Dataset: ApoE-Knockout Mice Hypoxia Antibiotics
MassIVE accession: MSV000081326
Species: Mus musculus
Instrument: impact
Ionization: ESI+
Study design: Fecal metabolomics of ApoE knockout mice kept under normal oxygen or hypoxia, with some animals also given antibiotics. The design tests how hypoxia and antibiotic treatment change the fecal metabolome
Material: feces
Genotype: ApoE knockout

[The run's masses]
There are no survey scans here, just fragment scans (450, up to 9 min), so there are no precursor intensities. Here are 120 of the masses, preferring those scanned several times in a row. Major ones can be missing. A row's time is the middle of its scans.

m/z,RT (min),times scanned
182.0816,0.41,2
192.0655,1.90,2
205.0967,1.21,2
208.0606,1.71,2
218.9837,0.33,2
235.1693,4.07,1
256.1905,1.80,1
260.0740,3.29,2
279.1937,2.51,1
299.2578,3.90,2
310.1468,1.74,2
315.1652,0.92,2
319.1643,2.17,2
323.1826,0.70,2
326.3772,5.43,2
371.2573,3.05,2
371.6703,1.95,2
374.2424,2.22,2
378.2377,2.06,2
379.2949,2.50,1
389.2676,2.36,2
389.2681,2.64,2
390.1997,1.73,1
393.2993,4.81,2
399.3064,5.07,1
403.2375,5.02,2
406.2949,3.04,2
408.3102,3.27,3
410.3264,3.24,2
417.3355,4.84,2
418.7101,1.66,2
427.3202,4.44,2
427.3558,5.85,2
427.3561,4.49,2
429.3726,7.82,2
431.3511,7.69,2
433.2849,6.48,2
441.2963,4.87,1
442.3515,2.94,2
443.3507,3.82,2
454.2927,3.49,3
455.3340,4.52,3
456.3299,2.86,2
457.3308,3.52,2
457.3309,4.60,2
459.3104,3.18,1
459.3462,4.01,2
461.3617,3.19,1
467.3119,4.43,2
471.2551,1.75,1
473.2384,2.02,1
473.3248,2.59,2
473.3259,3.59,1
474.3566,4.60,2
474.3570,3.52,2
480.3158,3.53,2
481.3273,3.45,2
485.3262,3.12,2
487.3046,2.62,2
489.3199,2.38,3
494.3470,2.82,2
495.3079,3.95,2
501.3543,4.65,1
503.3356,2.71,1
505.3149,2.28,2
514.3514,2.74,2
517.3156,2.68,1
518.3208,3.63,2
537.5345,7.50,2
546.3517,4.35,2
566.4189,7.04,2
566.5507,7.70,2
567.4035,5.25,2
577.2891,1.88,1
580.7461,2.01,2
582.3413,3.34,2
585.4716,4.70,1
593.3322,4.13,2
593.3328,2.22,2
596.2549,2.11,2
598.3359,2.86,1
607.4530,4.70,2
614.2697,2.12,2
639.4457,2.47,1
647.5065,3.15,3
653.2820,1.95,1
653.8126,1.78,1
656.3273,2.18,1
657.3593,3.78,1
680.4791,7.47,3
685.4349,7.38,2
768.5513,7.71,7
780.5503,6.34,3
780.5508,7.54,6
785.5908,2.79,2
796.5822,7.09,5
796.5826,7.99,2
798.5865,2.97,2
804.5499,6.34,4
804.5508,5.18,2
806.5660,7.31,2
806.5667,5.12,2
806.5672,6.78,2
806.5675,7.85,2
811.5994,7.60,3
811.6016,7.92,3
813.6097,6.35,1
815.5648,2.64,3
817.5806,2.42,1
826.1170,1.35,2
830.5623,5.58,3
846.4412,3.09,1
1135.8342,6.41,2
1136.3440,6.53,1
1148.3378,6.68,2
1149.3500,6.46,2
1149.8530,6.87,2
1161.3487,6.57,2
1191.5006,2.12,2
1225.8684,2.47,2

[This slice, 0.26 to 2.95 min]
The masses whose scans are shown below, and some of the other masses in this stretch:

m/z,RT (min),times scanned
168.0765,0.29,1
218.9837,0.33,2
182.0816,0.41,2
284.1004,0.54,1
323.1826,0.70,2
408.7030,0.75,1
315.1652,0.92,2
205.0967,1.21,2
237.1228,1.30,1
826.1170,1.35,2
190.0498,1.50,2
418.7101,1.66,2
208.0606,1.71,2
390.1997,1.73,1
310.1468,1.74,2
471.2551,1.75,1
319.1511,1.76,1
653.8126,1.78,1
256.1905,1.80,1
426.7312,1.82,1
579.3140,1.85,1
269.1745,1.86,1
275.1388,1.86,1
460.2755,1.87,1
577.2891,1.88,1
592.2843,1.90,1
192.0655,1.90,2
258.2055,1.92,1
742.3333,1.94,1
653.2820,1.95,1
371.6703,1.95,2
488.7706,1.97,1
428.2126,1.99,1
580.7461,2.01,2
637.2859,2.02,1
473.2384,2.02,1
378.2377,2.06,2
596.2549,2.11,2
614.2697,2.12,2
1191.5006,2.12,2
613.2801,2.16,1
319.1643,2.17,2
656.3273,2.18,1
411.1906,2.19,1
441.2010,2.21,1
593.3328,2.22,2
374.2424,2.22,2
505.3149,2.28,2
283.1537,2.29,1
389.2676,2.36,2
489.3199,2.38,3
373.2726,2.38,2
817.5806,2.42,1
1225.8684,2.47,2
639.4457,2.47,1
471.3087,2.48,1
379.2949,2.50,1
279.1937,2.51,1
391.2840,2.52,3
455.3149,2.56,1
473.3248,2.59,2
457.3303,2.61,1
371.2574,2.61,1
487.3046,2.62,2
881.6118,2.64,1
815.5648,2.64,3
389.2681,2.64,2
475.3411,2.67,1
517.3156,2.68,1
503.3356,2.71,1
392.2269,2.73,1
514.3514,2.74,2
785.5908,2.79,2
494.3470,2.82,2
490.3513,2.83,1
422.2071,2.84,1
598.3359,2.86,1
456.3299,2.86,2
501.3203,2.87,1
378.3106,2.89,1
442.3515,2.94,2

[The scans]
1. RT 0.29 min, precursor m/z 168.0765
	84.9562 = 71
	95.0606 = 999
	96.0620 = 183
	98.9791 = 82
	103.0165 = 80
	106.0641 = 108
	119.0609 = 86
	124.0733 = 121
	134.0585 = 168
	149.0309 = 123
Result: Tentatively Spinacine, O=C(O)C1Cc2[nH]cnc2CN1 (C7H9N3O2, [M+H]+).
Candidates for C7H9N3O2 [M+H]+, with the chance of each:
- Spinacine, O=C(O)C1Cc2[nH]cnc2CN1 0.56
- Cc1cc(C(=O)O)nc(N)c1N (in silico) 0.03
- none of these 0.41
Assigned peaks:
- 95.0606: C5H7N2+ (C2H3NO2 lost)

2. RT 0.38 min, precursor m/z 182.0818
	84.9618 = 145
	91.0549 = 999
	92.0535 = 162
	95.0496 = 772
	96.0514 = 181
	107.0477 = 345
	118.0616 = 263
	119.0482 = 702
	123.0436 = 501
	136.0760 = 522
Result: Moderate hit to Tyrosine, NC(Cc1ccc(O)cc1)C(=O)O; C9H11NO3 as [M+H]+. The formula is firmer than the structure. Belongs to Organic acids and derivatives > Carboxylic acids and derivatives.
Assigned peaks:
- 136.0760: C8H10NO+ (CH2O2 lost)
- 123.0436: C7H7O2+ (C2H5NO lost)
- 119.0482: C8H7O+ (CH5NO2 lost)
- 95.0496: C6H7O+ (C3H5NO2 lost)
- 91.0549: C7H7+ (C2H5NO3 lost)

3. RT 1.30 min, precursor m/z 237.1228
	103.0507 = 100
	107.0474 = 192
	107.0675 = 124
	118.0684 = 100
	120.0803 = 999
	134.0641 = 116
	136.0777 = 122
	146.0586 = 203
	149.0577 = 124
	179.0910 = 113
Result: Tentative composition C12H17N2O3+.
Assigned peaks:
- 120.0803: C8H10N+ (C4H7NO3 lost)
- 103.0507: C3H7N2O2+ (C9H10O lost)

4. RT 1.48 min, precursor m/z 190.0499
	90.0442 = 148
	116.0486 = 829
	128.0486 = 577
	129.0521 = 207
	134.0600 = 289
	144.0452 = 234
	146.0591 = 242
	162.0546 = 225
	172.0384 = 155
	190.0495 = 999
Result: Composition C10H8NO3+; not identified further.
Candidates for C10H7NO3 [M+H]+, with the chance of each:
- 4-oxo-1H-quinoline-3-carboxylic acid, O=C(O)c1cnc2ccccc2c1O 0.07
- O=C(O)c1c[nH]c(=O)c2ccccc12 0.04
- none of these 0.89
Assigned peaks:
- 190.0495: C10H8NO3+ precursor
- 172.0384: C10H6NO2+ (H2O lost)
- 162.0546: C9H8NO2+ (CO lost)
- 146.0591: C9H8NO+ (CO2 lost)
- 144.0452: C9H6NO+ (CH2O2 lost)
- 134.0600: C8H8NO+ (C2O2 lost)
- 128.0486: C9H6N+ (CH2O3 lost)
- 116.0486: C8H6N+ (C2H2O3 lost)

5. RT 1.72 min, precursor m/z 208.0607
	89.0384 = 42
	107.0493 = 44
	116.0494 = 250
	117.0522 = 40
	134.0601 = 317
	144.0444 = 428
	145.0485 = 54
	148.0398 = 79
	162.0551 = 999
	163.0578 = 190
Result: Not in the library, but it fragments like 2-oxo-1,2,3,4-tetrahydroquinoline-4-carboxylic acid (O=C1CC(C(=O)O)c2ccccc2N1) offset by +15.9949 = +O. (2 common, 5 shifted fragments) Likely C10H9NO4, observed as [M+H]+. The link is tentative.
Assigned peaks:
- 162.0551: C9H8NO2+ (CH2O2 lost)
- 148.0398: C8H6NO2+ (C2H4O2 lost)
- 144.0444: C9H6NO+ (CH2O2 + H2O lost)
- 134.0601: C8H8NO+ (C2H2O3 lost)
- 107.0493: C7H7O+ (C3H3NO3 lost)

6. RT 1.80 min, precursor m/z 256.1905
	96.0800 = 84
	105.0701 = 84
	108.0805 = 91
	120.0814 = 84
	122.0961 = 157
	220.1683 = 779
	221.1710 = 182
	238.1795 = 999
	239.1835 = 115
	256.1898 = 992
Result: Ion C14H26NO3+, likely [M+H]+ of C14H25NO3; structure open.
Assigned peaks:
- 256.1898: C14H26NO3+ precursor
- 238.1795: C14H24NO2+ (H2O lost)
- 220.1683: C14H22NO+ (2 H2O lost)
- 122.0961: C8H12N+ (C6H14O3 lost)
- 120.0814: C8H10N+
- 108.0805: C7H10N+ (C7H16O3 lost)
- 105.0701: C8H9+
- 96.0800: C6H10N+ (C8H16O3 lost)

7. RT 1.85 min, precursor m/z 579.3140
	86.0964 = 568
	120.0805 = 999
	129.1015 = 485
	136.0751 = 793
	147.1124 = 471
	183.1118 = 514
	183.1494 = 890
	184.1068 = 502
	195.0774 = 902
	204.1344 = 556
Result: Fragments with one fitting formula: 147.1124 C6H15N2O2+, 120.0805 C8H10N+, 86.0964 C5H12N+.

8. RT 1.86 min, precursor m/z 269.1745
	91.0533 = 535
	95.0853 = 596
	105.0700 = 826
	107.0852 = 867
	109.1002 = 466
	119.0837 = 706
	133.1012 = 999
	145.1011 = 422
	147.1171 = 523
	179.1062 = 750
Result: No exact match. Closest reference: artemisinin, CC1CCC2C(C)C(=O)OC3OC4(C)CCC1C32OO4 ([M+H]+ 283.1540), shifted by -13.9793 (+H2 -O). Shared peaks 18, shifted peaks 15. So [M+H]+ of C15H24O4. Treat the relationship as a lead only.
Assigned peaks:
- 179.1062: C11H15O2+ (C4H10O2 lost)
- 147.1171: C11H15+ (C4H10O4 lost)
- 145.1011: C11H13+
- 133.1012: C10H13+ (C5H12O4 lost)
- 109.1002: C8H13+ (C7H12O4 lost)
- 107.0852: C8H11+ (C7H14O4 lost)
- 105.0700: C8H9+ (C7H16O4 lost)
- 95.0853: C7H11+ (C8H14O4 lost)
- 91.0533: C7H7+ (C8H18O4 lost)

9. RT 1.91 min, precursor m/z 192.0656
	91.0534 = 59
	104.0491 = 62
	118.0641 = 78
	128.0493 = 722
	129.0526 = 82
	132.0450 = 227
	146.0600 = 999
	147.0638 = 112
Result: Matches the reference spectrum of (2-oxo-2,3-dihydro-1H-indol-3-yl)acetic acid. Formula C10H9NO3, ion [M+H]+, structure O=C(O)CC1C(O)=Nc2ccccc21. The spectrum does not separate it from 2-oxo-1,2,3,4-tetrahydroquinoline-4-carboxylic acid (O=C1CC(C(=O)O)c2ccccc2N1). (Organoheterocyclic compounds > Indoles and derivatives).
Assigned peaks:
- 146.0600: C9H8NO+ (CH2O2 lost)
- 132.0450: C8H6NO+ (C2H4O2 lost)
- 128.0493: C9H6N+ (CH2O2 + H2O lost)
- 118.0641: C8H8N+ (C2H2O3 lost)
- 104.0491: C7H6N+ (C3H4O3 lost)
- 91.0534: C7H7+ (C3H3NO3 lost)

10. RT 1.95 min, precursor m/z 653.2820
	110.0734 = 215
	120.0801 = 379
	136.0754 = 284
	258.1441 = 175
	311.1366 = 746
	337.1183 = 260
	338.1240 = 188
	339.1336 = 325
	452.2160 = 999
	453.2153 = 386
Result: Best formula C36H39F3N2O6 as [M+H]+; not identified further.
Assigned peaks:
- 136.0754: C8H10NO+
- 120.0801: C8H10N+

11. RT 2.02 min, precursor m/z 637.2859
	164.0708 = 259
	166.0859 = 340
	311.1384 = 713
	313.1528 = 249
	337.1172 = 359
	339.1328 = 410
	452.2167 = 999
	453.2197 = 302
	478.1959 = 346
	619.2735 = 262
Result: Ion C33H41N4O9+, likely [M+H]+ of C33H40N4O9; structure open.
Candidates for C33H40N4O9 [M+H]+, with the chance of each:
- CC1=C(CCC(=O)O)C(=Cc2[nH]c(CC3NC(=O)C(C(O)CO)=C3C)c(C)c2CCC(=O)O)N=C1C=C1NC(=O)C(C)=C1CCO (in silico) 0.06
- Cc1c(C=O)[nH]c(Cc2[nH]c3c(c2C)C(=O)C(C(=O)O)C3c2[nH]c(CC3NC(=O)C(CO)C3C)c(C)c2CCC(=O)O)c1CCO (in silico) 0.04
- none of these 0.90
Assigned peaks:
- 619.2735: C33H39N4O8+ (H2O lost)
- 478.1959: C26H28N3O6+ (C7H13NO3 lost)
- 452.2167: C25H30N3O5+ (C8H11NO4 lost)
- 339.1328: C19H19N2O4+
- 337.1172: C19H17N2O4+
- 313.1528: C18H21N2O3+
- 311.1384: C18H19N2O3+
- 166.0859: C9H12NO2+
- 164.0708: C9H10NO2+

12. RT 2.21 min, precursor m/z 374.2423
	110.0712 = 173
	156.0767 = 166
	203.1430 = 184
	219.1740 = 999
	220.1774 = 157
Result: Ion C21H32N3O3+, likely [M+H]+ of C21H31N3O3; structure open. Class: Carboxylic acids and derivatives.
Candidates for C21H31N3O3 [M+H]+, with the chance of each:
- CC(C)(C)c1cc(CNC(Cc2cnc[nH]2)C(=O)O)cc(C(C)(C)C)c1O (in silico) 0.20
- none of these 0.80
Assigned peaks:
- 219.1740: C15H23O+ (C6H9N3O2 lost)
- 203.1430: C14H19O+ (C7H13N3O2 lost)
- 156.0767: C6H10N3O2+
- 110.0712: C5H8N3+

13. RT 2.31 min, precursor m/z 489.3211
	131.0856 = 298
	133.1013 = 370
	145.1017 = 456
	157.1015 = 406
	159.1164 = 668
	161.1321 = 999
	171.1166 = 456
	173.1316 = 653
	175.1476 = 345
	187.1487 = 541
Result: Level 3: related to the [M+H]+ ion of Bridgesigenin A, CC1(CO)CC2C3=CCC4C5(C)CCC(O)C(C)(C)C5CCC4(C)C3(C)C3CC2(CC1O)C(=O)O3, with +O -CH2 (+1.9793 Da). 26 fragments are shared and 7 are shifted. Likely C29H44O6, observed as [M+H]+. The formula is firmer than the structure.
Assigned peaks:
- 187.1487: C14H19+
- 175.1476: C13H19+
- 173.1316: C13H17+
- 171.1166: C13H15+
- 161.1321: C12H17+
- 159.1164: C12H15+
- 157.1015: C12H13+
- 145.1017: C11H13+
- 133.1013: C10H13+
- 131.0856: C10H11+

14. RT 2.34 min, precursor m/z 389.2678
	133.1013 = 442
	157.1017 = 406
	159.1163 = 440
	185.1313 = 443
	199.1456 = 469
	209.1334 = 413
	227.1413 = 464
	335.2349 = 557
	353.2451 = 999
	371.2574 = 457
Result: Composition C24H37O4+; not identified further. Class: Steroids and steroid derivatives.
Assigned peaks:
- 371.2574: C24H35O3+ (H2O lost)
- 353.2451: C24H33O2+ (2 H2O lost)
- 335.2349: C24H31O+ (3 H2O lost)
- 227.1413: C16H19O+ (C8H18O3 lost)
- 209.1334: C16H17+
- 185.1313: C14H17+
- 159.1163: C12H15+
- 157.1017: C12H13+
- 133.1013: C10H13+

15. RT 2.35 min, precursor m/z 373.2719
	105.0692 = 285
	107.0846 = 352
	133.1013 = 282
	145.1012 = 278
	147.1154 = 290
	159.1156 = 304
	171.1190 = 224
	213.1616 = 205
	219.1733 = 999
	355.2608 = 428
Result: Composition C24H37O3+; not identified further. Class: Steroids and steroid derivatives.
Assigned peaks:
- 355.2608: C24H35O2+ (H2O lost)
- 219.1733: C15H23O+ (C9H14O2 lost)
- 159.1156: C12H15+
- 145.1012: C11H13+
- 133.1013: C10H13+
- 107.0846: C8H11+
- 105.0692: C8H9+

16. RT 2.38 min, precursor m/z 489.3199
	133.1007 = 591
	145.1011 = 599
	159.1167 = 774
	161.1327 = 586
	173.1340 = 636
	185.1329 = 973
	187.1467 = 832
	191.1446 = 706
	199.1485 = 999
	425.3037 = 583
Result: Tentative composition C29H45O6+.
Assigned peaks:
- 425.3037: C28H41O3+ (CH2O2 + H2O lost)
- 199.1485: C15H19+
- 187.1467: C14H19+
- 185.1329: C14H17+
- 161.1327: C12H17+
- 159.1167: C12H15+
- 145.1011: C11H13+
- 133.1007: C10H13+

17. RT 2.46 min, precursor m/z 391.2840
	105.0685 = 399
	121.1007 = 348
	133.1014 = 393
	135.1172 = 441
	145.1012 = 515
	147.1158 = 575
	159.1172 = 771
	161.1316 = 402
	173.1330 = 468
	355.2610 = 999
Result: Ion C24H39O4+, likely [M+H]+ of C24H38O4; structure open. Class: Steroids and steroid derivatives.
Candidates, with the chance of each:
- CC(CCC(=O)O)C1CCC2C3CC(=O)C4CC(O)CCC4(C)C3CCC12C as [M+H]+ 0.16
- 3beta,7beta-Dihydroxychol-5-en-24-oic Acid, CC(CCC(=O)O)C1CCC2C3C(O)C=C4CC(O)CCC4(C)C3CCC12C as [M+H]+ 0.06
- Muricholic acid, CC(CCC(=O)O)C1CCC2C3C(O)C(O)C4CC(O)CCC4(C)C3CCC12C as [M+H-H2O]+ 0.04
- 12alpha-hydroxy-3-oxo-5beta-cholan-24-oate, CC(CCC(=O)O)C1CCC2C3CCC4CC(=O)CCC4(C)C3CC(O)C12C as [M+H]+ 0.04
- none of these 0.70
Assigned peaks:
- 355.2610: C24H35O2+ (2 H2O lost)
- 173.1330: C13H17+
- 161.1316: C12H17+
- 159.1172: C12H15+
- 147.1158: C11H15+
- 145.1012: C11H13+
- 135.1172: C10H15+
- 133.1014: C10H13+
- 121.1007: C9H13+

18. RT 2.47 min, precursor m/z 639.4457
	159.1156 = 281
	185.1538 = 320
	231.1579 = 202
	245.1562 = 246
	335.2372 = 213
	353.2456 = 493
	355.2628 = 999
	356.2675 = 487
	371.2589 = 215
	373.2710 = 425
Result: Unassigned.

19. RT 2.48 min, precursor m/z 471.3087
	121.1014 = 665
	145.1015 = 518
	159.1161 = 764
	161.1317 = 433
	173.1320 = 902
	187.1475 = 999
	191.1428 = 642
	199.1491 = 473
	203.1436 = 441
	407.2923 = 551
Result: Composition C29H43O5+; not identified further.
Assigned peaks:
- 407.2923: C28H39O2+ (CH2O2 + H2O lost)
- 203.1436: C14H19O+
- 199.1491: C15H19+
- 191.1428: C13H19O+
- 187.1475: C14H19+
- 173.1320: C13H17+
- 161.1317: C12H17+
- 159.1161: C12H15+
- 145.1015: C11H13+
- 121.1014: C9H13+

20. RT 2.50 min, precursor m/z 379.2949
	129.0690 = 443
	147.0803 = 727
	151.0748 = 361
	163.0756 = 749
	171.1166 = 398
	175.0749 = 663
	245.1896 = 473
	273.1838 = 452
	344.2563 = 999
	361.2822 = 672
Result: Tentative composition C22H39N2O3+.
Assigned peaks:
- 361.2822: C22H37N2O2+ (H2O lost)
- 344.2563: C22H34NO2+ (H2O + NH3 lost)
- 245.1896: C17H25O+ (C5H14N2O2 lost)
- 175.0749: C11H11O2+
- 171.1166: C13H15+
- 163.0756: C10H11O2+
- 151.0748: C9H11O2+
- 147.0803: C10H11O+
- 129.0690: C10H9+

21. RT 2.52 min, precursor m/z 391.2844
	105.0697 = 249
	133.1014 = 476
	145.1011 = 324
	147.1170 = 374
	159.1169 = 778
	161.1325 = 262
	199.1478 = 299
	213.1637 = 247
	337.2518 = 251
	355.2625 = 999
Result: Composition C24H39O4+; not identified further. Class: Steroids and steroid derivatives.
Assigned peaks:
- 355.2625: C24H35O2+ (2 H2O lost)
- 337.2518: C24H33O+ (3 H2O lost)
- 213.1637: C16H21+ (C8H18O4 lost)
- 199.1478: C15H19+ (C9H20O4 lost)
- 161.1325: C12H17+
- 159.1169: C12H15+
- 147.1170: C11H15+
- 145.1011: C11H13+
- 133.1014: C10H13+
- 105.0697: C8H9+

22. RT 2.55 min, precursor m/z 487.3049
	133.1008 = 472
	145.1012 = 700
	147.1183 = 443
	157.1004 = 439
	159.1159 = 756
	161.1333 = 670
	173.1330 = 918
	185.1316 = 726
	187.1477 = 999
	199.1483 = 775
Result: Composition C29H43O6+; not identified further.
Assigned peaks:
- 199.1483: C15H19+
- 187.1477: C14H19+
- 185.1316: C14H17+
- 173.1330: C13H17+
- 161.1333: C12H17+
- 159.1159: C12H15+
- 157.1004: C12H13+
- 145.1012: C11H13+
- 133.1008: C10H13+

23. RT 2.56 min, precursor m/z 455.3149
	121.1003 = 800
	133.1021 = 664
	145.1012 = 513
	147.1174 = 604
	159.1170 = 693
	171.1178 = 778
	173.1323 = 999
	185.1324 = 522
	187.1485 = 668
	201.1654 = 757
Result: Composition C29H43O4+; not identified further.
Assigned peaks:
- 187.1485: C14H19+
- 185.1324: C14H17+
- 173.1323: C13H17+
- 159.1170: C12H15+
- 147.1174: C11H15+
- 145.1012: C11H13+
- 121.1003: C9H13+

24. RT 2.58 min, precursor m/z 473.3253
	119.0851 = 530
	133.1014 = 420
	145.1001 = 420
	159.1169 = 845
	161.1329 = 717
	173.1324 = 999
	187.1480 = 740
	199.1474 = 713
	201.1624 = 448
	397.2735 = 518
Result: Composition C29H45O5+; not identified further.
Assigned peaks:
- 397.2735: C26H37O3+ (C3H8O2 lost)
- 201.1624: C15H21+
- 199.1474: C15H19+
- 187.1480: C14H19+
- 173.1324: C13H17+
- 161.1329: C12H17+
- 159.1169: C12H15+
- 145.1001: C11H13+
- 133.1014: C10H13+
- 119.0851: C9H11+

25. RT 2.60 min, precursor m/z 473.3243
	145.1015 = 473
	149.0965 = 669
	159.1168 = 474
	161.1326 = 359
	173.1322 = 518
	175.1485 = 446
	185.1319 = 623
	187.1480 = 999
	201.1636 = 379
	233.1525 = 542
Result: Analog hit: a known compound | C=C(C)C1CCC2(C(=O)O)CCC3(C)C(CCC4C5(C)CCC(=O)C(C)(C)C5C(O)CC43C)C12 | [M+H]+ | delta +1.9793 | +O -CH2. 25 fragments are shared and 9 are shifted. That gives C29H44O5 ([M+H]+). The formula is firmer than the structure.
Assigned peaks:
- 233.1525: C15H21O2+
- 201.1636: C15H21+
- 187.1480: C14H19+
- 185.1319: C14H17+
- 175.1485: C13H19+
- 173.1322: C13H17+
- 161.1326: C12H17+
- 159.1168: C12H15+
- 149.0965: C10H13O+
- 145.1015: C11H13+

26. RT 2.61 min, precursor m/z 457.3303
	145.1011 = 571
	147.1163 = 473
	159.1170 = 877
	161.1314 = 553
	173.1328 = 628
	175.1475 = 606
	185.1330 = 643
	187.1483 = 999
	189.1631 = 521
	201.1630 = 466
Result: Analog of Dumortierigenin (CC1(C)CC(O)C23CC(OC2=O)C2(C)C(=CCC4C5(C)CCC(O)C(C)(C)C5CCC42C)C3C1); mass difference -14.0157, -CH2. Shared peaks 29, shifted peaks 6. Ion C29H45O4+, neutral C29H44O4. Reads as one CH2 fewer (demethylated form or lower homolog). Treat the relationship as a lead only.
Assigned peaks:
- 201.1630: C15H21+
- 189.1631: C14H21+
- 187.1483: C14H19+
- 185.1330: C14H17+
- 175.1475: C13H19+
- 173.1328: C13H17+
- 161.1314: C12H17+
- 159.1170: C12H15+
- 147.1163: C11H15+
- 145.1011: C11H13+

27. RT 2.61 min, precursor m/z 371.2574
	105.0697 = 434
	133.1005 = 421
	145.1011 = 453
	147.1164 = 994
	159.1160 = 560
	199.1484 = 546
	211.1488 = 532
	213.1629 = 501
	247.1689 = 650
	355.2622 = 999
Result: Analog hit: 1,3,12-Trihydroxycholan-24-oic acid | CC(CCC(=O)O)C1CCC2C3CCC4CC(O)CC(O)C4(C)C3CC(O)C12C | [M+H-2H2O]+ | delta -2.0157 | -H2. (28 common, 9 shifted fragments) That gives C24H35O3+. The scaffold is a hypothesis.
Assigned peaks:
- 247.1689: C16H23O2+ (C8H12O lost)
- 213.1629: C16H21+ (C8H14O3 lost)
- 211.1488: C16H19+ (C8H16O3 lost)
- 199.1484: C15H19+ (C9H16O3 lost)
- 159.1160: C12H15+
- 147.1164: C11H15+
- 145.1011: C11H13+
- 133.1005: C10H13+
- 105.0697: C8H9+

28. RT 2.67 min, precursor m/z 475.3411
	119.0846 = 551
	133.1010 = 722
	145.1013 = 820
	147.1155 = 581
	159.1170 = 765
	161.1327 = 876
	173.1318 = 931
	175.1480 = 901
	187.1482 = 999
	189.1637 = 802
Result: Ion C29H47O5+, likely [M+H]+ of C29H46O5; structure open. Class: Prenol lipids.
Assigned peaks:
- 189.1637: C14H21+
- 187.1482: C14H19+
- 175.1480: C13H19+
- 173.1318: C13H17+
- 161.1327: C12H17+
- 159.1170: C12H15+
- 145.1013: C11H13+
- 133.1010: C10H13+
- 119.0846: C9H11+

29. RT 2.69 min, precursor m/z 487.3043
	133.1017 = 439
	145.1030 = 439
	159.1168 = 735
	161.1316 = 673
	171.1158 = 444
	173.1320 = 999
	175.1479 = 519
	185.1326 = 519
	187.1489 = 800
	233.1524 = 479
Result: Composition C29H43O6+; not identified further.
Assigned peaks:
- 233.1524: C15H21O2+
- 187.1489: C14H19+
- 185.1326: C14H17+
- 175.1479: C13H19+
- 173.1320: C13H17+
- 171.1158: C13H15+
- 161.1316: C12H17+
- 159.1168: C12H15+
- 133.1017: C10H13+

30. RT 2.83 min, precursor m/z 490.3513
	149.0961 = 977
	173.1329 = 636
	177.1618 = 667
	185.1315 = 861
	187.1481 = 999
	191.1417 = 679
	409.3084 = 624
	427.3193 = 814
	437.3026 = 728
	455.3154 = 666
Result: Ion C29H48NO5+, likely [M+NH4]+ of C29H44O5; structure open.
Assigned peaks:
- 455.3154: C29H43O4+ (H2O + NH3 lost)
- 437.3026: C29H41O3+ (2 H2O + NH3 lost)
- 427.3193: C28H43O3+ (CH5NO2 lost)
- 409.3084: C28H41O2+
- 191.1417: C13H19O+
- 187.1481: C14H19+
- 185.1315: C14H17+
- 173.1329: C13H17+
- 149.0961: C10H13O+

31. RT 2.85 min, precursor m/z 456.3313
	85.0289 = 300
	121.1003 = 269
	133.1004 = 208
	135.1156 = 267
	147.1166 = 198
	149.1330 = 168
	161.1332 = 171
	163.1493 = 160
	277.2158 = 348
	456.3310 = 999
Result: [M+H]+ of CAR 18:2;O2, C25H45NO6 (rule-based lipid annotation).
Assigned peaks:
- 456.3310: C25H46NO6+ precursor
- 277.2158: C18H29O2+ (C7H17NO4 lost)
- 161.1332: C12H17+
- 149.1330: C11H17+
- 147.1166: C11H15+
- 133.1004: C10H13+
- 121.1003: C9H13+
- 85.0289: C4H5O2+

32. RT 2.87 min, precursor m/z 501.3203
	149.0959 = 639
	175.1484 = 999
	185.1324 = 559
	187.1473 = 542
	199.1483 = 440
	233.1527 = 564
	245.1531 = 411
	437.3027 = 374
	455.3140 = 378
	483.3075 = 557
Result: Composition C30H45O6+; not identified further.
Assigned peaks:
- 483.3075: C30H43O5+ (H2O lost)
- 455.3140: C29H43O4+ (CH2O2 lost)
- 437.3027: C29H41O3+ (CH2O2 + H2O lost)
- 245.1531: C16H21O2+
- 233.1527: C15H21O2+
- 199.1483: C15H19+
- 187.1473: C14H19+
- 185.1324: C14H17+
- 175.1484: C13H19+
- 149.0959: C10H13O+

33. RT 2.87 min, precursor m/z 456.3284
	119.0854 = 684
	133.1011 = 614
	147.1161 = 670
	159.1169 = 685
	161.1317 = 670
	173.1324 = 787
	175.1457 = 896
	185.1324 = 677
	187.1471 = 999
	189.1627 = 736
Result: Tentative composition C25H46NO6+. A better scan would help confirm this.
Assigned peaks:
- 189.1627: C14H21+
- 187.1471: C14H19+
- 185.1324: C14H17+
- 173.1324: C13H17+
- 161.1317: C12H17+
- 159.1169: C12H15+
- 147.1161: C11H15+
- 133.1011: C10H13+
- 119.0854: C9H11+

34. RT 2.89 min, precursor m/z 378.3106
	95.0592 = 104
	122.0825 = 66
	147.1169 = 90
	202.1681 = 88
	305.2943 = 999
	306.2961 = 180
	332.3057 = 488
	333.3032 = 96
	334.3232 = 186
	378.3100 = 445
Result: Ion C22H40N3O2+, likely [M+H]+ of C22H39N3O2; structure open. Class: Carboxylic acids and derivatives.
Candidates for C22H39N3O2 [M+H]+, with the chance of each:
- CCCCCCCCCCCCCCCC1NC(C(=O)O)Cc2[nH]cnc21 (in silico) 0.19
- none of these 0.81
Assigned peaks:
- 378.3100: C22H40N3O2+ precursor
- 334.3232: C21H40N3+ (CO2 lost)
- 332.3057: C21H38N3+ (CH2O2 lost)
- 305.2943: C20H37N2+ (C2H3NO2 lost)
- 147.1169: C11H15+

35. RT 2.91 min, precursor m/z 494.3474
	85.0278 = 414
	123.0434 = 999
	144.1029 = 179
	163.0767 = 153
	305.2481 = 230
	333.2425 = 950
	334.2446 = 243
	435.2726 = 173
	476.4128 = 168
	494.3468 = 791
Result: Fragments are those of a acylcarnitine. Mass fits CAR 21:4;O2, C28H47NO6, as [M+H]+.
Assigned peaks:
- 494.3468: C28H48NO6+ precursor
- 435.2726: C25H39O6+ (C3H9N lost)
- 333.2425: C21H33O3+ (C7H15NO3 lost)
- 305.2481: C20H33O2+ (C8H15NO4 lost)
- 123.0434: C7H7O2+
- 85.0278: C4H5O2+

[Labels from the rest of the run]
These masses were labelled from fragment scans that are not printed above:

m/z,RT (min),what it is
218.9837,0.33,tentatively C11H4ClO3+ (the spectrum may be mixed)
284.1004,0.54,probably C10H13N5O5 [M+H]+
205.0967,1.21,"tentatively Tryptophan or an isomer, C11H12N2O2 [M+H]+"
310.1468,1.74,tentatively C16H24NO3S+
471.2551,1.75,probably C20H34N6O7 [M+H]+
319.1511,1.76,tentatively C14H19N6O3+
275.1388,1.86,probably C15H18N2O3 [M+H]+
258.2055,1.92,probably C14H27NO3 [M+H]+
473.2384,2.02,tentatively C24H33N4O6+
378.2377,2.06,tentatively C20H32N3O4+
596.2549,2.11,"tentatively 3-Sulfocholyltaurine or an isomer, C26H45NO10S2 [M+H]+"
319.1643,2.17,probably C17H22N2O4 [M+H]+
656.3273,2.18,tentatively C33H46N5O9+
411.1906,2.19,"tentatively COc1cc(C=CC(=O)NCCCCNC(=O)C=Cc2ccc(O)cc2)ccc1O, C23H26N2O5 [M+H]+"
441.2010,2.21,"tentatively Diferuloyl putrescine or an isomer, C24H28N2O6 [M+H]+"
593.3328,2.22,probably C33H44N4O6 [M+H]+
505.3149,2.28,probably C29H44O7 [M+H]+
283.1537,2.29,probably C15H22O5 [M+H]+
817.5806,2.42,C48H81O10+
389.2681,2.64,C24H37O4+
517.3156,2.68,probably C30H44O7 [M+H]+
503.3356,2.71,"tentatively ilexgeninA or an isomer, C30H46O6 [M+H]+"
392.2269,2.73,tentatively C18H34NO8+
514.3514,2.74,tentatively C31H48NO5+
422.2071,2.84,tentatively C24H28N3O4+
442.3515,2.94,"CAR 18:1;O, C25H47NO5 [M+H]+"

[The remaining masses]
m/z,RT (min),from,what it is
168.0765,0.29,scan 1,"tentatively Spinacine, C7H9N3O2 [M+H]+"
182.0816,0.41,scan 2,"tentatively Tyrosine or an isomer, C9H11NO3 [M+H]+"
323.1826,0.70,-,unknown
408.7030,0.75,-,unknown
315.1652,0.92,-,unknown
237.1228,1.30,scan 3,tentatively C12H17N2O3+
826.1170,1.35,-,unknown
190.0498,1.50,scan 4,C10H8NO3+
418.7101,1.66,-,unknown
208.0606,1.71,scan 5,probably C10H9NO4 [M+H]+
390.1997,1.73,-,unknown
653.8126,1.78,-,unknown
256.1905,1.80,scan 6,probably C14H25NO3 [M+H]+
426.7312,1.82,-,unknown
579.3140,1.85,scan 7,unknown
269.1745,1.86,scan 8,probably C15H24O4 [M+H]+
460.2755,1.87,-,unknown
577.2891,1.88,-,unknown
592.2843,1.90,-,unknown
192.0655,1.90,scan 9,"putatively (2-oxo-2,3-dihydro-1H-indol-3-yl)acetic acid or an isomer, C10H9NO3 [M+H]+"
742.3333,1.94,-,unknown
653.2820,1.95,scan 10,probably C36H39F3N2O6 [M+H]+
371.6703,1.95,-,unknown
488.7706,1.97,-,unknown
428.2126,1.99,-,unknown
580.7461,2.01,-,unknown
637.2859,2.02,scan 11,probably C33H40N4O9 [M+H]+
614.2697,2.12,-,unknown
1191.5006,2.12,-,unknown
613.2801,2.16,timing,probably [M+NH4]+ of the molecule that gives 596.2549 (tentatively 3-Sulfocholyltaurine or an isomer)
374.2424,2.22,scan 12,probably C21H31N3O3 [M+H]+
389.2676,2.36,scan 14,C24H37O4+
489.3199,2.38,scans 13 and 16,probably C29H44O6 [M+H]+
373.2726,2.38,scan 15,C24H37O3+
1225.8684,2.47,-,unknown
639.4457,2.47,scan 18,unknown
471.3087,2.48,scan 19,C29H43O5+
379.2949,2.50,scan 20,tentatively C22H39N2O3+
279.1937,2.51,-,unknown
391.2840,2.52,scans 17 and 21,probably C24H38O4 [M+H]+
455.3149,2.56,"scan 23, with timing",probably [M+H-H2O]+ of the molecule that gives 473.3248 (C29H44O5)
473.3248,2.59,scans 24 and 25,probably C29H44O5 [M+H]+
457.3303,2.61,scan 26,C29H45O4+
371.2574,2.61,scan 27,C24H35O3+
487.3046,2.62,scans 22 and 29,C29H43O6+
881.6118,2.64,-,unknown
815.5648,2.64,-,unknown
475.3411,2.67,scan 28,probably C29H46O5 [M+H]+
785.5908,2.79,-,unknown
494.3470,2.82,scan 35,"CAR 21:4;O2, C28H47NO6 [M+H]+"
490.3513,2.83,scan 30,probably C29H44O5 [M+NH4]+
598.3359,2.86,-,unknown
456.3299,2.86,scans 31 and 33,"CAR 18:2;O2, C25H45NO6 [M+H]+"
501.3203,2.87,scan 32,C30H45O6+
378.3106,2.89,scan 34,probably C22H39N3O2 [M+H]+

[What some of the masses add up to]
- At 2.11 min, 2 masses probably come from one molecule, tentatively 3-Sulfocholyltaurine or an isomer (C26H45NO10S2): 596.2549 [M+H]+ and 613.2801 [M+NH4]+.
- At 2.59 min, 2 masses probably come from one molecule, C29H44O5: 473.3248 [M+H]+ and 455.3149 [M+H-H2O]+.